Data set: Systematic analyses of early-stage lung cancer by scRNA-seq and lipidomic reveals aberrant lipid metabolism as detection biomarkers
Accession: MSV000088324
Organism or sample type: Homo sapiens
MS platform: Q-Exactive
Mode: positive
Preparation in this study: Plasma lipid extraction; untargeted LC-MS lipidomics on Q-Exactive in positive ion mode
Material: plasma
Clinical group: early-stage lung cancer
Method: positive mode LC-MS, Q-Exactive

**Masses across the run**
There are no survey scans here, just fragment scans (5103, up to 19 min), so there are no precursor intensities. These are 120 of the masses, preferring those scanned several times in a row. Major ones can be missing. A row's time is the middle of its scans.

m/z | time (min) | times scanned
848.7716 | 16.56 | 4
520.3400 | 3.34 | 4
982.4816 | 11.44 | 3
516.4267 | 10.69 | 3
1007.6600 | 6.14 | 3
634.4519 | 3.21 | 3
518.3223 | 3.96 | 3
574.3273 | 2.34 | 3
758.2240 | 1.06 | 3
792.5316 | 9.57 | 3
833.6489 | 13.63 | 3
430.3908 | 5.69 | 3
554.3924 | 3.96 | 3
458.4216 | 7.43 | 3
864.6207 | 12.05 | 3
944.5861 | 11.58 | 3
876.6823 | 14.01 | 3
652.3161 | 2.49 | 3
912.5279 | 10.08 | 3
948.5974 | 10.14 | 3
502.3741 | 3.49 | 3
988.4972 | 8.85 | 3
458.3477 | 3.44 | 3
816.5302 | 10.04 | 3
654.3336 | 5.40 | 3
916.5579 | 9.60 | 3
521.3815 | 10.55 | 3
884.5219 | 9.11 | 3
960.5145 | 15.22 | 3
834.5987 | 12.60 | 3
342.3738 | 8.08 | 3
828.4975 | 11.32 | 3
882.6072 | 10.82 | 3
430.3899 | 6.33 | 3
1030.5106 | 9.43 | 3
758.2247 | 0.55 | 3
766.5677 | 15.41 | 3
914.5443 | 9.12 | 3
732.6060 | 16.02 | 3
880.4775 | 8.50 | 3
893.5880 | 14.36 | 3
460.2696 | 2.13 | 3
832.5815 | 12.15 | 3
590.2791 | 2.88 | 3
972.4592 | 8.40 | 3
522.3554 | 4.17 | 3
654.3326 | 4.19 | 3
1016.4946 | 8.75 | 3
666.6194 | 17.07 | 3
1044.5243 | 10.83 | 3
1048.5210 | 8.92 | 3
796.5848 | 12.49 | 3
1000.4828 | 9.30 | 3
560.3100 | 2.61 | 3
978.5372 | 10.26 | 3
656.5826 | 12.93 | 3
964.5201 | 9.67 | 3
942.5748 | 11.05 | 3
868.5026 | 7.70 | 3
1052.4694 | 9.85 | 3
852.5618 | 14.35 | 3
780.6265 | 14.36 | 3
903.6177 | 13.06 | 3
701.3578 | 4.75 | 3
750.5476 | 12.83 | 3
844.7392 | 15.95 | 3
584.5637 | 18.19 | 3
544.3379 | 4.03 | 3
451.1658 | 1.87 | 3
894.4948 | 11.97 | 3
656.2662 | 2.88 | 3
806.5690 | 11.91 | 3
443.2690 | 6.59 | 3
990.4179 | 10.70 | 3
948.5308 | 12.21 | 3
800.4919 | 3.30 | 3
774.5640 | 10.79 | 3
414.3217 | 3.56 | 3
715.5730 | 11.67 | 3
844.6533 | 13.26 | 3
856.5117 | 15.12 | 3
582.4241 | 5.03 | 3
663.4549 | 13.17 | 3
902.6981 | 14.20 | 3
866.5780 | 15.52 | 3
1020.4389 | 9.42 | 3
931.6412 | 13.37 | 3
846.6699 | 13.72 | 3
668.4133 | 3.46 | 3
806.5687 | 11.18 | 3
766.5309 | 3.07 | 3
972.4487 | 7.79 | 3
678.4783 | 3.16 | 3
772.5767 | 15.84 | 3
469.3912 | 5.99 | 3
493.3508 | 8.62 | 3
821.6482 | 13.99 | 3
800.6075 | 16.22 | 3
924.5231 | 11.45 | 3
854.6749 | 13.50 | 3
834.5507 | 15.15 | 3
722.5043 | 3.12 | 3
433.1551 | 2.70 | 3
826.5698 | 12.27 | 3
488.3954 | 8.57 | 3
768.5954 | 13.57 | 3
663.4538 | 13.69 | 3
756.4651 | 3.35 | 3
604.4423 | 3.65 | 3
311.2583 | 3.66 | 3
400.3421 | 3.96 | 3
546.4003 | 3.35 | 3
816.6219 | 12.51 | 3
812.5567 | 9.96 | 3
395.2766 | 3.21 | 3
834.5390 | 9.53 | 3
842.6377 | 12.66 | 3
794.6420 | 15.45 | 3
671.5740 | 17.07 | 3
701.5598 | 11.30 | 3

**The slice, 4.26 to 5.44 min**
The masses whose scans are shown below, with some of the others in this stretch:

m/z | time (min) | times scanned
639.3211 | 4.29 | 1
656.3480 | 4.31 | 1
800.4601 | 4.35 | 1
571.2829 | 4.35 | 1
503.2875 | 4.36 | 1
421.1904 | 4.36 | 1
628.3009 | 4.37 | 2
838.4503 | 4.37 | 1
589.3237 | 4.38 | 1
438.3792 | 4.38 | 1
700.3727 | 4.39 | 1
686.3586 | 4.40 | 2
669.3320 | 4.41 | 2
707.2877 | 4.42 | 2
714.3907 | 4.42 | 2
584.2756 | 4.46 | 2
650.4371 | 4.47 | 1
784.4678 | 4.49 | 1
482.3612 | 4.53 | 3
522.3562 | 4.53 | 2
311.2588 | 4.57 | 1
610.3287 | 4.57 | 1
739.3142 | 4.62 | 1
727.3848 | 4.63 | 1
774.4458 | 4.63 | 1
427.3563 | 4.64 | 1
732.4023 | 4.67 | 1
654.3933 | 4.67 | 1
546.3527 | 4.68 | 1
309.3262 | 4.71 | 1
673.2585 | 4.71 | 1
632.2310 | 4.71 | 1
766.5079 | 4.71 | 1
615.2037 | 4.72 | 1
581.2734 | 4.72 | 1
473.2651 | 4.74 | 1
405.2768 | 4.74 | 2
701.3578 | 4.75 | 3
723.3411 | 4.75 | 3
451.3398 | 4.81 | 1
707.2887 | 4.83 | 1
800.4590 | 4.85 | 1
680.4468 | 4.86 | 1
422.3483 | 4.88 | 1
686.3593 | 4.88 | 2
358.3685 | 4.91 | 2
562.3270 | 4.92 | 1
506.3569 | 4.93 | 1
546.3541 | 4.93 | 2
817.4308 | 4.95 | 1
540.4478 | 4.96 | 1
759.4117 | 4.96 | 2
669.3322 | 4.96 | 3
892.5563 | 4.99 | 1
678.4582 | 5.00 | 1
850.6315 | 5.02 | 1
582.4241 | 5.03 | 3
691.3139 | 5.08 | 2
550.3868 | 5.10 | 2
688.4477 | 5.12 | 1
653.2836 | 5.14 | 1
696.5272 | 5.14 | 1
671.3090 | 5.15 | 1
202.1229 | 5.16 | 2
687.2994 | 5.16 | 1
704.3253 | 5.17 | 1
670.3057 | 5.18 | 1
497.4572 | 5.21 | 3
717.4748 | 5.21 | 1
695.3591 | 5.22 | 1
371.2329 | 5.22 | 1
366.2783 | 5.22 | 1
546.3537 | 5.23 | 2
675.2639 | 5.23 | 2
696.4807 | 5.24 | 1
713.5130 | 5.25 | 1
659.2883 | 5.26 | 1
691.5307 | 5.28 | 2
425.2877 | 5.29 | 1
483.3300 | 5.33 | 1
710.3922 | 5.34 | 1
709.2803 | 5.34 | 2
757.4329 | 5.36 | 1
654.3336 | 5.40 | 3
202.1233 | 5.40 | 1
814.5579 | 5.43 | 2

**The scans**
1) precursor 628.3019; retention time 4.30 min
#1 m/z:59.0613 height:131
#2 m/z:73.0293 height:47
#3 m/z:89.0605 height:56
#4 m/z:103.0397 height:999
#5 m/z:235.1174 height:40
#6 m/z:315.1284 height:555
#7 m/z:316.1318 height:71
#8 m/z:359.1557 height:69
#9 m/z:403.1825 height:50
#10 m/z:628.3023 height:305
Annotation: Small ions: 103.0397 C4H7O3+, 89.0605 C4H9O2+, 59.0613 C2H7N2+.

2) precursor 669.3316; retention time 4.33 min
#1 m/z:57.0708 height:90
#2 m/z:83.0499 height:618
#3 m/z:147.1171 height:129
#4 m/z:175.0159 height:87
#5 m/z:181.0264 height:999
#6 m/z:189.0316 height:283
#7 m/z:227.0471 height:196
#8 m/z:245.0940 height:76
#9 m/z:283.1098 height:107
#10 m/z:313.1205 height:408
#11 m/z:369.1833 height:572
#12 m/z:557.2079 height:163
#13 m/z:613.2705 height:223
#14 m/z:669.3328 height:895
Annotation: Losses from the precursor: C4H8 to 613.2705. Ion C34H55O9P2+, likely [M+H]+ of C34H54O9P2; structure open. (p = 0.85).
Candidates for C34H54O9P2 [M+H]+, with the chance of each:
COP(=O)(OCC1(CO)COP(=O)(Oc2ccc(C(C)(C)C)cc2C(C)(C)C)OC1)Oc1ccc(C(C)(C)C)cc1C(C)(C)C (in silico): 0.19
not listed: 0.81

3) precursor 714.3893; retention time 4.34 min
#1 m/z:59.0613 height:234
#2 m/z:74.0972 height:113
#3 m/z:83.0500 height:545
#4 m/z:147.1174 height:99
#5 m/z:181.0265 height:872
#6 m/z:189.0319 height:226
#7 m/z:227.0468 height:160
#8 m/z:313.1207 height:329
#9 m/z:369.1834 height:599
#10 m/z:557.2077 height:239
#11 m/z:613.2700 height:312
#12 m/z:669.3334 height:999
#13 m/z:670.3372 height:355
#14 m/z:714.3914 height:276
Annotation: Losses from the precursor: C2H7N to 669.3334. Small ions: 147.1174 C11H15+, 74.0972 C4H12N+, 59.0613 C2H7N2+.

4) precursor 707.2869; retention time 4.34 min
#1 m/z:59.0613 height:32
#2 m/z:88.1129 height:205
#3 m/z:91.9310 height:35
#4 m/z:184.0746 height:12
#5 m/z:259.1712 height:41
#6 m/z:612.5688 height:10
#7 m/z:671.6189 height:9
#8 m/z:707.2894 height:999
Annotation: Comes out with scan 2, and together they fit one molecule, C34H54O9P2, as [M+H]+ there and [M+K]+ here. So this ion is probably C34H54KO9P2+.

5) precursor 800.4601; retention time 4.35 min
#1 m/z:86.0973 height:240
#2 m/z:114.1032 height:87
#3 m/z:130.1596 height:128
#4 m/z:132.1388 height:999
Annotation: Small ions: 132.1388 C7H18NO+, 130.1596 C8H20N+, 86.0973 C5H12N+. Commonly read as 86.0973 (leucine or isoleucine immonium), though other structures fit.

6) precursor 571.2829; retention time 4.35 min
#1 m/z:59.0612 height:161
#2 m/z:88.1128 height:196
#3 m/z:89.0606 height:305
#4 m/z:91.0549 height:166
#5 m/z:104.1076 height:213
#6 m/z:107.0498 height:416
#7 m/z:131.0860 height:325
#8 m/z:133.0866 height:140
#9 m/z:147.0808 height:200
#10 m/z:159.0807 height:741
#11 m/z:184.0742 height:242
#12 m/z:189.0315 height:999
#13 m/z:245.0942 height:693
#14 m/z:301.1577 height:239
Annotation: Small ions: 131.0860 C10H11+, 104.1076 C5H14NO+, 91.0549 C7H7+, 89.0606 C4H9O2+, 88.1128 C5H14N+. Commonly read as 104.1076 (choline), 91.0549 (benzyl or tropylium), 89.0606 (polyethylene glycol unit), though other structures fit.

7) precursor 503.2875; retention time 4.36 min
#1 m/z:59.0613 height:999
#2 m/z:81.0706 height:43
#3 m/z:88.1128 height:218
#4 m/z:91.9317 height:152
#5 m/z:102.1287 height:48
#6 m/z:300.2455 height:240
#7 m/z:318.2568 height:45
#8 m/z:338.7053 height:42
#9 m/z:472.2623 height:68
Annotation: Tentative composition C24H49KO6P+. Another ion of the same compound would help confirm this. Much of the strong signal is not assigned to this ion.

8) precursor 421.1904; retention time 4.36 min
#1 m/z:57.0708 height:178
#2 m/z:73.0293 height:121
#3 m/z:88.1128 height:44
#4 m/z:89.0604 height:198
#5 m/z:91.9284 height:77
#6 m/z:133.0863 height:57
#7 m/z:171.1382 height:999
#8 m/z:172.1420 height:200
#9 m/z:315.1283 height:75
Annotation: Tentative composition C21H35Cl2O4+. Another ion of the same compound would help confirm this. (p = 0.69)

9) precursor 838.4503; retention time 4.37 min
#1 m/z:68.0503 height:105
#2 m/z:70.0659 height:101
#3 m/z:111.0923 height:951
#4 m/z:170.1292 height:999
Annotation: Small ions: 111.0923 C6H11N2+, 70.0659 C4H8N+, 68.0503 C4H6N+.

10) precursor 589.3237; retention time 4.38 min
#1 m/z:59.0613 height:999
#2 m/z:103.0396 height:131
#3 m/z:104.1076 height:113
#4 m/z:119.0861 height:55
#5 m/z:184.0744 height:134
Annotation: Small ions: 119.0861 C9H11+, 104.1076 C5H14NO+, 103.0396 C4H7O3+, 59.0613 C2H7N2+.

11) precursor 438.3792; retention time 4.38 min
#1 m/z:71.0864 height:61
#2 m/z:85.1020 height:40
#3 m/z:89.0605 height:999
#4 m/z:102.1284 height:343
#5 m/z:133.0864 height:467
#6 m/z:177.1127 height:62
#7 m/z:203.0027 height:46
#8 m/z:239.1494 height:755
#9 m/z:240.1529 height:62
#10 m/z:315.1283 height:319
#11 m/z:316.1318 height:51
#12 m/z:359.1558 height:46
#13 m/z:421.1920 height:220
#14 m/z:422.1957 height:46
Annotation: Tentative composition C23H52NO6+. (p = 0.86)

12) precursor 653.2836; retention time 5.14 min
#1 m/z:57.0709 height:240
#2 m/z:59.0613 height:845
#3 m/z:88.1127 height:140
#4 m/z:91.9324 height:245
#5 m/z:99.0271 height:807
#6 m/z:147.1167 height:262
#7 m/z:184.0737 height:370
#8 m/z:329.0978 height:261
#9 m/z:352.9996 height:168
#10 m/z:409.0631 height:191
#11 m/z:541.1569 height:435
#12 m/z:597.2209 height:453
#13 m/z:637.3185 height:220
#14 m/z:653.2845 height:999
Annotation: Losses from the precursor: C4H8 to 597.2209. Small ions: 88.1127 C5H14N+, 59.0613 C2H7N2+, 57.0709 C4H9+.

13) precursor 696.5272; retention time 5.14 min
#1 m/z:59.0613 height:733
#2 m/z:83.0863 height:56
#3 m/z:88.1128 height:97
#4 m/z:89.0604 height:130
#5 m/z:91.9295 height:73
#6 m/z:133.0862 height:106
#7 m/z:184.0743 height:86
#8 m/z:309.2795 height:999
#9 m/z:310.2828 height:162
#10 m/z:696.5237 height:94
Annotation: Tentatively CCCCCCCCC=CCCCCCCCC(=O)OCCOCCOCCOCCOCCOCCOCCOCCOCCO or a related isomer (C36H70O11, [M+NH4]+). (p = 0.57)

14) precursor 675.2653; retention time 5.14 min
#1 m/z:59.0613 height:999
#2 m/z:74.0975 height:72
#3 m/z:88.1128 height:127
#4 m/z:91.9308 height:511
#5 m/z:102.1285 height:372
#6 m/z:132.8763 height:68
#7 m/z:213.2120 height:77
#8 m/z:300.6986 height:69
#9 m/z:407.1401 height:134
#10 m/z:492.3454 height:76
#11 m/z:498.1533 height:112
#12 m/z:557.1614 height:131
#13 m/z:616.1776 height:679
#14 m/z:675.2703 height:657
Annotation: Small ions: 102.1285 C6H16N+, 88.1128 C5H14N+, 74.0975 C4H12N+, 59.0613 C2H7N2+.

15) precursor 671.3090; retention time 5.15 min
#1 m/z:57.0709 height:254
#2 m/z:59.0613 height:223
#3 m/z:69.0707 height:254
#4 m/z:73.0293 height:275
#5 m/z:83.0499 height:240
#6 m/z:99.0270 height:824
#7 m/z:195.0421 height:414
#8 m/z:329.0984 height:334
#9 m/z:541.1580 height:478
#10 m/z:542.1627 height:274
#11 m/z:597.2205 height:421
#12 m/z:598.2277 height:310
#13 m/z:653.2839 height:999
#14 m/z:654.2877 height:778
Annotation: Losses from the precursor: NH3 to 654.2877. Small ions: 73.0293 C3H5O2+, 69.0707 C5H9+, 59.0613 C2H7N2+, 57.0709 C4H9+.

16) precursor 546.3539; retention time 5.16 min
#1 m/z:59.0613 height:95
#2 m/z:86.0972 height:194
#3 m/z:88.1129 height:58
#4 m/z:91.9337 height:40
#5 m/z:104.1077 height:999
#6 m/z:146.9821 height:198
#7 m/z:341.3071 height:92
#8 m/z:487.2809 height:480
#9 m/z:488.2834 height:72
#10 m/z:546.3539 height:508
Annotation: Losses from the precursor: C3H9N to 487.2809. Ion C26H54NNaO7P+, likely [M+Na]+ of C26H54NO7P; structure open. (p = 0.97)

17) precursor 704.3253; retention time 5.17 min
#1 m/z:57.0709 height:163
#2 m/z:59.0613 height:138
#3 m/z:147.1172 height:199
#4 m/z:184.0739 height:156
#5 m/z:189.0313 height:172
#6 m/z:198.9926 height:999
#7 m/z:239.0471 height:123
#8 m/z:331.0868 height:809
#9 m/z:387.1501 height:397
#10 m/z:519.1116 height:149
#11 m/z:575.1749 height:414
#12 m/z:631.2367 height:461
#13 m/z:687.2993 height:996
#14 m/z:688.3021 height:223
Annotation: Losses from the precursor: NH3 to 687.2993. Small ions: 59.0613 C2H7N2+, 57.0709 C4H9+. Ranked ion formulas (unconfirmed): C38H44F2N5O6+, score 0.84.

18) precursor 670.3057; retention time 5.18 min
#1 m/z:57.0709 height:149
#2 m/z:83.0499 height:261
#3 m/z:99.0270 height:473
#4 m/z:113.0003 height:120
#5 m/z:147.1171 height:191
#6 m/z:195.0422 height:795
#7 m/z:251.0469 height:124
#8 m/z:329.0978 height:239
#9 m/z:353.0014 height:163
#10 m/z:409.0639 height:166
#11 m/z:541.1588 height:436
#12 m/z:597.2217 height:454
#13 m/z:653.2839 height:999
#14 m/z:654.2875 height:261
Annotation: Losses from the precursor: NH3 to 653.2839. Small ions: 57.0709 C4H9+.

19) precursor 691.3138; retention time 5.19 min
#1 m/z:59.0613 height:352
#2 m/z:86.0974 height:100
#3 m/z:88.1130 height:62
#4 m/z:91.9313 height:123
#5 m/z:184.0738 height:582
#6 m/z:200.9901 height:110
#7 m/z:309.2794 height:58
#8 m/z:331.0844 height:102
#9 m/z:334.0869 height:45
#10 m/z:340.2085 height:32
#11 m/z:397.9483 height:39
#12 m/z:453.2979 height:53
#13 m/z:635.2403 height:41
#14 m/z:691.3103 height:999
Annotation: Small ions: 88.1130 C5H14N+, 86.0974 C5H12N+, 59.0613 C2H7N2+.

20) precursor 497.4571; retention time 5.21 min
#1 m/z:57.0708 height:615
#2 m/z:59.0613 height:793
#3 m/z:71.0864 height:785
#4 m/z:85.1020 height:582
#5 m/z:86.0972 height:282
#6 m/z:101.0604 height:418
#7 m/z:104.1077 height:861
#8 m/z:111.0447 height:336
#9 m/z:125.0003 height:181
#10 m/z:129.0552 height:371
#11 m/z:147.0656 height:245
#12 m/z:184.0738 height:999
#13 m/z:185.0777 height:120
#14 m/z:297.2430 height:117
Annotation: Small ions: 104.1077 C5H14NO+, 85.1020 C6H13+, 71.0864 C5H11+, 59.0613 C2H7N2+, 57.0708 C4H9+. Commonly read as 104.1077 (choline), though other structures fit.

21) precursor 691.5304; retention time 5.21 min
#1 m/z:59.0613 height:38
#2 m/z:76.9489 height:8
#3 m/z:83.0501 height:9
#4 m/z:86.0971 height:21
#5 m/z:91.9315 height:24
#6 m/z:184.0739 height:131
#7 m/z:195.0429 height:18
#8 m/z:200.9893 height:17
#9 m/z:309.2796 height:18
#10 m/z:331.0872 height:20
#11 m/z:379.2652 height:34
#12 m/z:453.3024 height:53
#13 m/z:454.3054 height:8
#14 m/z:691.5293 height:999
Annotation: Small ions: 86.0971 C5H12N+, 59.0613 C2H7N2+.

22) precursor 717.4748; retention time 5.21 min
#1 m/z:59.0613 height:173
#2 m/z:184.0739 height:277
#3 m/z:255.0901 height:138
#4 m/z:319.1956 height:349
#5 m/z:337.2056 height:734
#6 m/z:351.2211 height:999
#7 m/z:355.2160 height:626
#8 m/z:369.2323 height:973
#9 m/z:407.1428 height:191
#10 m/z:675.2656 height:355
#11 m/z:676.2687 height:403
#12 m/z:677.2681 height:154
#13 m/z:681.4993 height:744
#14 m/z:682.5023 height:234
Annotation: Losses from the precursor: HCl to 681.4993. Small ions: 59.0613 C2H7N2+.

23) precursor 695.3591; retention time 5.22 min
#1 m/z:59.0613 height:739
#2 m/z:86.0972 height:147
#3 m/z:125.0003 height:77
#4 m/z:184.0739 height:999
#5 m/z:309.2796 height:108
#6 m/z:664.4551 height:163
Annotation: Tentative composition C35H57N2O8P2+. Another ion of the same compound would help confirm this. (p = 0.70)

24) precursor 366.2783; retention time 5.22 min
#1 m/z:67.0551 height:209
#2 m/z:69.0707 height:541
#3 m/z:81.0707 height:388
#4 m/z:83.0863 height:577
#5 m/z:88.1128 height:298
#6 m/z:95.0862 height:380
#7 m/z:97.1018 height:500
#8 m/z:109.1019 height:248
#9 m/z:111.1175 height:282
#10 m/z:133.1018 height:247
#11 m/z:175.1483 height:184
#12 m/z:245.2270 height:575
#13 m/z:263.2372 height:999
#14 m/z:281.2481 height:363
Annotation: The ion is C19H41ClNO3+. Another ion of the same compound would help confirm this. (p = 0.92)

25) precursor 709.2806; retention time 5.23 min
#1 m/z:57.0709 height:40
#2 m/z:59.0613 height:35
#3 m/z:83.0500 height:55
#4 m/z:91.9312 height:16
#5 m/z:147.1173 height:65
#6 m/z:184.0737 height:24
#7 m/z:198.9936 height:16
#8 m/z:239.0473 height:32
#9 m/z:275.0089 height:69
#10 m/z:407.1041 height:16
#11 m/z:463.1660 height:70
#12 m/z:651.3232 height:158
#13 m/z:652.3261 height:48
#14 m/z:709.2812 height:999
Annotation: Small ions: 147.1173 C11H15+, 59.0613 C2H7N2+, 57.0709 C4H9+.

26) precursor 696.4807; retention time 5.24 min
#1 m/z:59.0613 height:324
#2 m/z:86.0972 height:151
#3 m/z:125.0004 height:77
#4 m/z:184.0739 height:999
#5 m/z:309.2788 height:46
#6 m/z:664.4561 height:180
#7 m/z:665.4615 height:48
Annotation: Losses from the precursor: CH4O to 664.4561. Small ions: 86.0972 C5H12N+, 59.0613 C2H7N2+.

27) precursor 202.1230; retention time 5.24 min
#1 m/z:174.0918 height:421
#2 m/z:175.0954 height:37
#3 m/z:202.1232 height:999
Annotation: Losses from the precursor: C2H4 to 174.0918. [M+H]+ of C13H15NO; best candidate, uncertain: 6-ethoxy-2,4-dimethylquinoline, CCOc1ccc2nc(C)cc(C)c2c1. (p = 0.66).
Candidates for C13H15NO [M+H]+, with the chance of each:
6-ethoxy-2,4-dimethylquinoline, CCOc1ccc2nc(C)cc(C)c2c1: 0.66
not listed: 0.34

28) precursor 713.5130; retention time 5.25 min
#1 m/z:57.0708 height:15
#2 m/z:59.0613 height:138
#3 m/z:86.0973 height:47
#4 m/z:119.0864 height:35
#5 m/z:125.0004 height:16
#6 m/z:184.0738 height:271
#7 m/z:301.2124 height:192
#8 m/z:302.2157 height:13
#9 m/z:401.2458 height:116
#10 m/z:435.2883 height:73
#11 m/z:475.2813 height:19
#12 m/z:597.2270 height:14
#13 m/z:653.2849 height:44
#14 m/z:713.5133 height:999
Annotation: Small ions: 119.0864 C9H11+, 86.0973 C5H12N+, 59.0613 C2H7N2+, 57.0708 C4H9+.

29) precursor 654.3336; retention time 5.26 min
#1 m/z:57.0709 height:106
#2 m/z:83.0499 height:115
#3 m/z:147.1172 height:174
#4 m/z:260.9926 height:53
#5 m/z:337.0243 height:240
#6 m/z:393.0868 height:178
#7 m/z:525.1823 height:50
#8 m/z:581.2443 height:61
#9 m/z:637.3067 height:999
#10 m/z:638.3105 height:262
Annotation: Losses from the precursor: NH3 to 637.3067. [M+NH4]+ of C33H50O8P2; best candidate, uncertain: CC(C)(C)c1ccc(OP2(=O)OCC3(CO2)COP(=O)(Oc2ccc(C(C)(C)C)cc2C(C)(C)C)OC3)c(C(C)(C)C)c1. (p = 0.62).
Candidates for C33H50O8P2 [M+NH4]+, with the chance of each:
CC(C)(C)c1ccc(OP2(=O)OCC3(CO2)COP(=O)(Oc2ccc(C(C)(C)C)cc2C(C)(C)C)OC3)c(C(C)(C)C)c1: 0.62
not listed: 0.38

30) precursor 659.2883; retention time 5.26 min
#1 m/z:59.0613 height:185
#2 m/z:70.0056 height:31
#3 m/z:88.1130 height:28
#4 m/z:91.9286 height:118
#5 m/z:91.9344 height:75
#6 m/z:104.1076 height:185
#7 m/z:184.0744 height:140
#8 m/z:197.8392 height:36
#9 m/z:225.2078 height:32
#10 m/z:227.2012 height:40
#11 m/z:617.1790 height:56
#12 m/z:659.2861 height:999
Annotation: Small ions: 104.1076 C5H14NO+, 88.1130 C5H14N+, 59.0613 C2H7N2+. Commonly read as 104.1076 (choline), though other structures fit.

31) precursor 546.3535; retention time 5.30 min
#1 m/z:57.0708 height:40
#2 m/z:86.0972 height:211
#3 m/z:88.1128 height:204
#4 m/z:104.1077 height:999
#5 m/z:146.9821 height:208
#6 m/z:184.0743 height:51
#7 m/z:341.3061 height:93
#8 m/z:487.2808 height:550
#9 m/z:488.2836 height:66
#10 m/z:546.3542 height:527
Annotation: Losses from the precursor: C3H9N to 487.2808. Ion C26H54NNaO7P+, likely [M+Na]+ of C26H54NO7P; structure open. (p = 0.96)

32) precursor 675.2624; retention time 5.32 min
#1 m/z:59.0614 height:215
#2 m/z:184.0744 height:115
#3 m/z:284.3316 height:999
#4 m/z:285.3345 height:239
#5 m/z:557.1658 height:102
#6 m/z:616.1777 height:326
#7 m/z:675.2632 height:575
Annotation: Tentative composition C33H50KO8P2+. Another ion of the same compound would help confirm this. Much of the strong signal is not assigned to this ion.

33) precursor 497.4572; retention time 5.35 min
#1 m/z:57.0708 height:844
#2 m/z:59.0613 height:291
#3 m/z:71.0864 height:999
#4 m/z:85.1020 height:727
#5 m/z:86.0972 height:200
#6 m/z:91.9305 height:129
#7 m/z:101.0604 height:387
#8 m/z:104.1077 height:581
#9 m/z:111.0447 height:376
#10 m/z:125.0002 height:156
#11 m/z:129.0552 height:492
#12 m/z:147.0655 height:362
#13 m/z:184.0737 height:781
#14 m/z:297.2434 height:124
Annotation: Small ions: 104.1077 C5H14NO+, 85.1020 C6H13+, 71.0864 C5H11+, 59.0613 C2H7N2+, 57.0708 C4H9+. Commonly read as 104.1077 (choline), though other structures fit.

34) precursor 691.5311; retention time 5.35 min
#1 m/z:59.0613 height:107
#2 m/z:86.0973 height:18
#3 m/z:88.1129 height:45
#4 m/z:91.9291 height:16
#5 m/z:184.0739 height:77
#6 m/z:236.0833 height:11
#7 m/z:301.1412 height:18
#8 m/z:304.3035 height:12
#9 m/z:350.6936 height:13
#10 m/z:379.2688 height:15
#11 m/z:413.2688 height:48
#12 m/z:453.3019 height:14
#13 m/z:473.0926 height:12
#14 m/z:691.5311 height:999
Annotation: Small ions: 88.1129 C5H14N+, 86.0973 C5H12N+, 59.0613 C2H7N2+.

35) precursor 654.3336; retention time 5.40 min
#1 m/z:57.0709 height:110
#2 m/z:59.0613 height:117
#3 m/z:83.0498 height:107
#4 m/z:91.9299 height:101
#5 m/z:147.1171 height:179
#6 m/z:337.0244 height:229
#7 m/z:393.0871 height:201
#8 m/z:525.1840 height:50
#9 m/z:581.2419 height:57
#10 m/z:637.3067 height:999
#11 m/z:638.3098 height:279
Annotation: Losses from the precursor: NH3 to 637.3067. [M+NH4]+ of C33H50O8P2; best candidate, uncertain: CC(C)(C)c1ccc(OP2(=O)OCC3(CO2)COP(=O)(Oc2ccc(C(C)(C)C)cc2C(C)(C)C)OC3)c(C(C)(C)C)c1. (p = 0.61).
Candidates for C33H50O8P2 [M+NH4]+, with the chance of each:
CC(C)(C)c1ccc(OP2(=O)OCC3(CO2)COP(=O)(Oc2ccc(C(C)(C)C)cc2C(C)(C)C)OC3)c(C(C)(C)C)c1: 0.61
not listed: 0.39

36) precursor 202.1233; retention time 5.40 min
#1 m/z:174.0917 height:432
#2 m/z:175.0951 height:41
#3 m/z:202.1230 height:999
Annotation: Losses from the precursor: C2H4 to 174.0917. [M+H]+ of C13H15NO; best candidate, uncertain: 6-ethoxy-2,4-dimethylquinoline, CCOc1ccc2nc(C)cc(C)c2c1. (p = 0.67).
Candidates for C13H15NO [M+H]+, with the chance of each:
6-ethoxy-2,4-dimethylquinoline, CCOc1ccc2nc(C)cc(C)c2c1: 0.67
not listed: 0.33

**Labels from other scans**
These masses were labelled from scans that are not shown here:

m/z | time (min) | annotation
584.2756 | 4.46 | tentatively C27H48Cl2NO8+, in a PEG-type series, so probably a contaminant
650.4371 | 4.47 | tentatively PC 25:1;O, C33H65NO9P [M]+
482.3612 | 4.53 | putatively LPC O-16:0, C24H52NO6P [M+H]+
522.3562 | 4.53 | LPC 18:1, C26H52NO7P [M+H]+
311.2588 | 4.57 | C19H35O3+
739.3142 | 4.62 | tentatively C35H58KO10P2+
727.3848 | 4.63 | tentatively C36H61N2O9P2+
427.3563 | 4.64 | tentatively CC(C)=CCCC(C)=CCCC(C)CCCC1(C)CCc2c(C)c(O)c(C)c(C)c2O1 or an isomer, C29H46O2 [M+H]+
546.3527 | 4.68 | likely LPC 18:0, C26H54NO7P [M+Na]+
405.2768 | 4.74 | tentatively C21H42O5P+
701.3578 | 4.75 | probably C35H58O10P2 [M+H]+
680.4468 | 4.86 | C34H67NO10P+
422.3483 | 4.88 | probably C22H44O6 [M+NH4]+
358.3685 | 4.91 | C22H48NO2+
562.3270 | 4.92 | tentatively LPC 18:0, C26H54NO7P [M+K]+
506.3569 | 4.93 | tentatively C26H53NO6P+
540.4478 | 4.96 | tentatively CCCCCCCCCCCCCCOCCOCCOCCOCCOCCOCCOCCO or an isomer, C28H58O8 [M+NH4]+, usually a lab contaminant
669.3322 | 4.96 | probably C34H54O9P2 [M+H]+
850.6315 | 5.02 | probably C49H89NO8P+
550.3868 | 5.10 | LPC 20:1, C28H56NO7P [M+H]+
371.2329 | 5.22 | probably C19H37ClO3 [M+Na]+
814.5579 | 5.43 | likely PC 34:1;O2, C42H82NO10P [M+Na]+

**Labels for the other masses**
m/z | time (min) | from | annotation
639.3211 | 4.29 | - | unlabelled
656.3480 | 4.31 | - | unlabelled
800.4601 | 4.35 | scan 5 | unlabelled
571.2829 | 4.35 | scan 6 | unlabelled
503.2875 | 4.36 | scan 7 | tentatively C24H49KO6P+ (the spectrum may be mixed)
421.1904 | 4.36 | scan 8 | tentatively C21H35Cl2O4+
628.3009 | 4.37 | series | likely an ethoxylated polymer, one of a series 44.026 Da apart in neutral mass
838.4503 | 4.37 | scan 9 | unlabelled
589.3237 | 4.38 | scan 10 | unlabelled
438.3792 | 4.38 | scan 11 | tentatively C23H52NO6+
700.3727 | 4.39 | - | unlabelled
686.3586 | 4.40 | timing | probably [M+NH4]+ of the molecule that gives 669.3320 (C34H54O9P2)
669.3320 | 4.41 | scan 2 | probably C34H54O9P2 [M+H]+
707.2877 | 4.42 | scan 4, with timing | probably [M+K]+ of the molecule that gives 669.3320 (C34H54O9P2)
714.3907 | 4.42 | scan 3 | unlabelled
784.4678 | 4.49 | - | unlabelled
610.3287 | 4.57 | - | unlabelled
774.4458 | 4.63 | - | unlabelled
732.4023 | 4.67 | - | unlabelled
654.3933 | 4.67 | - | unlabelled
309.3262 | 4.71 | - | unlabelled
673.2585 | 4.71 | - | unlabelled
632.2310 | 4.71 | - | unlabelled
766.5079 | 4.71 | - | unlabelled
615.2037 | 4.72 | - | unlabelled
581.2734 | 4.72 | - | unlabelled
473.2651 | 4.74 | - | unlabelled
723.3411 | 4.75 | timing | probably [M+Na]+ of the molecule that gives 701.3578 (C35H58O10P2)
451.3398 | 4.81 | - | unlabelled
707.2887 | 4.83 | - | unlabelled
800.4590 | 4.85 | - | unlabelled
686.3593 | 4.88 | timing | probably [M+NH4]+ of the molecule that gives 669.3322 (C34H54O9P2)
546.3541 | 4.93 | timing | probably [M+Na]+ of the molecule that gives 562.3270 (tentatively LPC 18:0)
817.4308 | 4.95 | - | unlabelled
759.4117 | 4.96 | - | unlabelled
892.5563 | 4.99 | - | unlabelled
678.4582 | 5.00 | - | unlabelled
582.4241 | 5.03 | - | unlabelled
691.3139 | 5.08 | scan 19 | unlabelled
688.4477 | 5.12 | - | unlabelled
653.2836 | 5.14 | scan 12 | unlabelled
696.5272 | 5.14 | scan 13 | tentatively CCCCCCCCC=CCCCCCCCC(=O)OCCOCCOCCOCCOCCOCCOCCOCCOCCO or an isomer, C36H70O11 [M+NH4]+, usually a lab contaminant
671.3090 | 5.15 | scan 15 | unlabelled
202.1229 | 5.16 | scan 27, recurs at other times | tentatively 6-ethoxy-2,4-dimethylquinoline, C13H15NO [M+H]+ (perhaps background, or a peak's tail)
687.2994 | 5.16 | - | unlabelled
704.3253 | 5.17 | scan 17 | unlabelled
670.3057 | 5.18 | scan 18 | unlabelled
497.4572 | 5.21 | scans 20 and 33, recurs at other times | unlabelled (perhaps background, or a peak's tail)
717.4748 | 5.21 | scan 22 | unlabelled
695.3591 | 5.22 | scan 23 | tentatively C35H57N2O8P2+
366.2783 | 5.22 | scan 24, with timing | probably [M+NH4]+ of the molecule that gives 371.2329 (C19H37ClO3)
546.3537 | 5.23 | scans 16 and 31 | probably C26H54NO7P [M+Na]+
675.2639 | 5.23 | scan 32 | tentatively C33H50KO8P2+ (the spectrum may be mixed)
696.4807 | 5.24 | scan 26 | unlabelled
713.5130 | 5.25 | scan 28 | unlabelled
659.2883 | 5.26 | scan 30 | unlabelled
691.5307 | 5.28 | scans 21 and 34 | unlabelled
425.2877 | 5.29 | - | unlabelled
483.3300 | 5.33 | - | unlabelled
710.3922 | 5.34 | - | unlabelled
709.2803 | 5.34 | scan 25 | unlabelled
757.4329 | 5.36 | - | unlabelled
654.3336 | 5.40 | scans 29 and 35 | tentatively CC(C)(C)c1ccc(OP2(=O)OCC3(CO2)COP(=O)(Oc2ccc(C(C)(C)C)cc2C(C)(C)C)OC3)c(C(C)(C)C)c1, C33H50O8P2 [M+NH4]+, usually a lab contaminant
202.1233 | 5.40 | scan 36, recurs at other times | tentatively 6-ethoxy-2,4-dimethylquinoline, C13H15NO [M+H]+ (perhaps background, or a peak's tail)

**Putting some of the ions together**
- At 4.41 min, 3 masses probably come from one molecule, C34H54O9P2: 669.3320 [M+H]+, 686.3586 [M+NH4]+ and 707.2877 [M+K]+.
- At 4.75 min, 2 masses probably come from one molecule, C35H58O10P2: 701.3578 [M+H]+ and 723.3411 [M+Na]+.
- At 4.92 min, 2 masses probably come from one molecule, tentatively LPC 18:0 (C26H54NO7P): 562.3270 [M+K]+ and 546.3541 [M+Na]+.
- At 4.96 min, 2 masses probably come from one molecule, C34H54O9P2: 669.3322 [M+H]+ and 686.3593 [M+NH4]+.
- At 5.22 min, 2 masses probably come from one molecule, C19H37ClO3: 371.2329 [M+Na]+ and 366.2783 [M+NH4]+.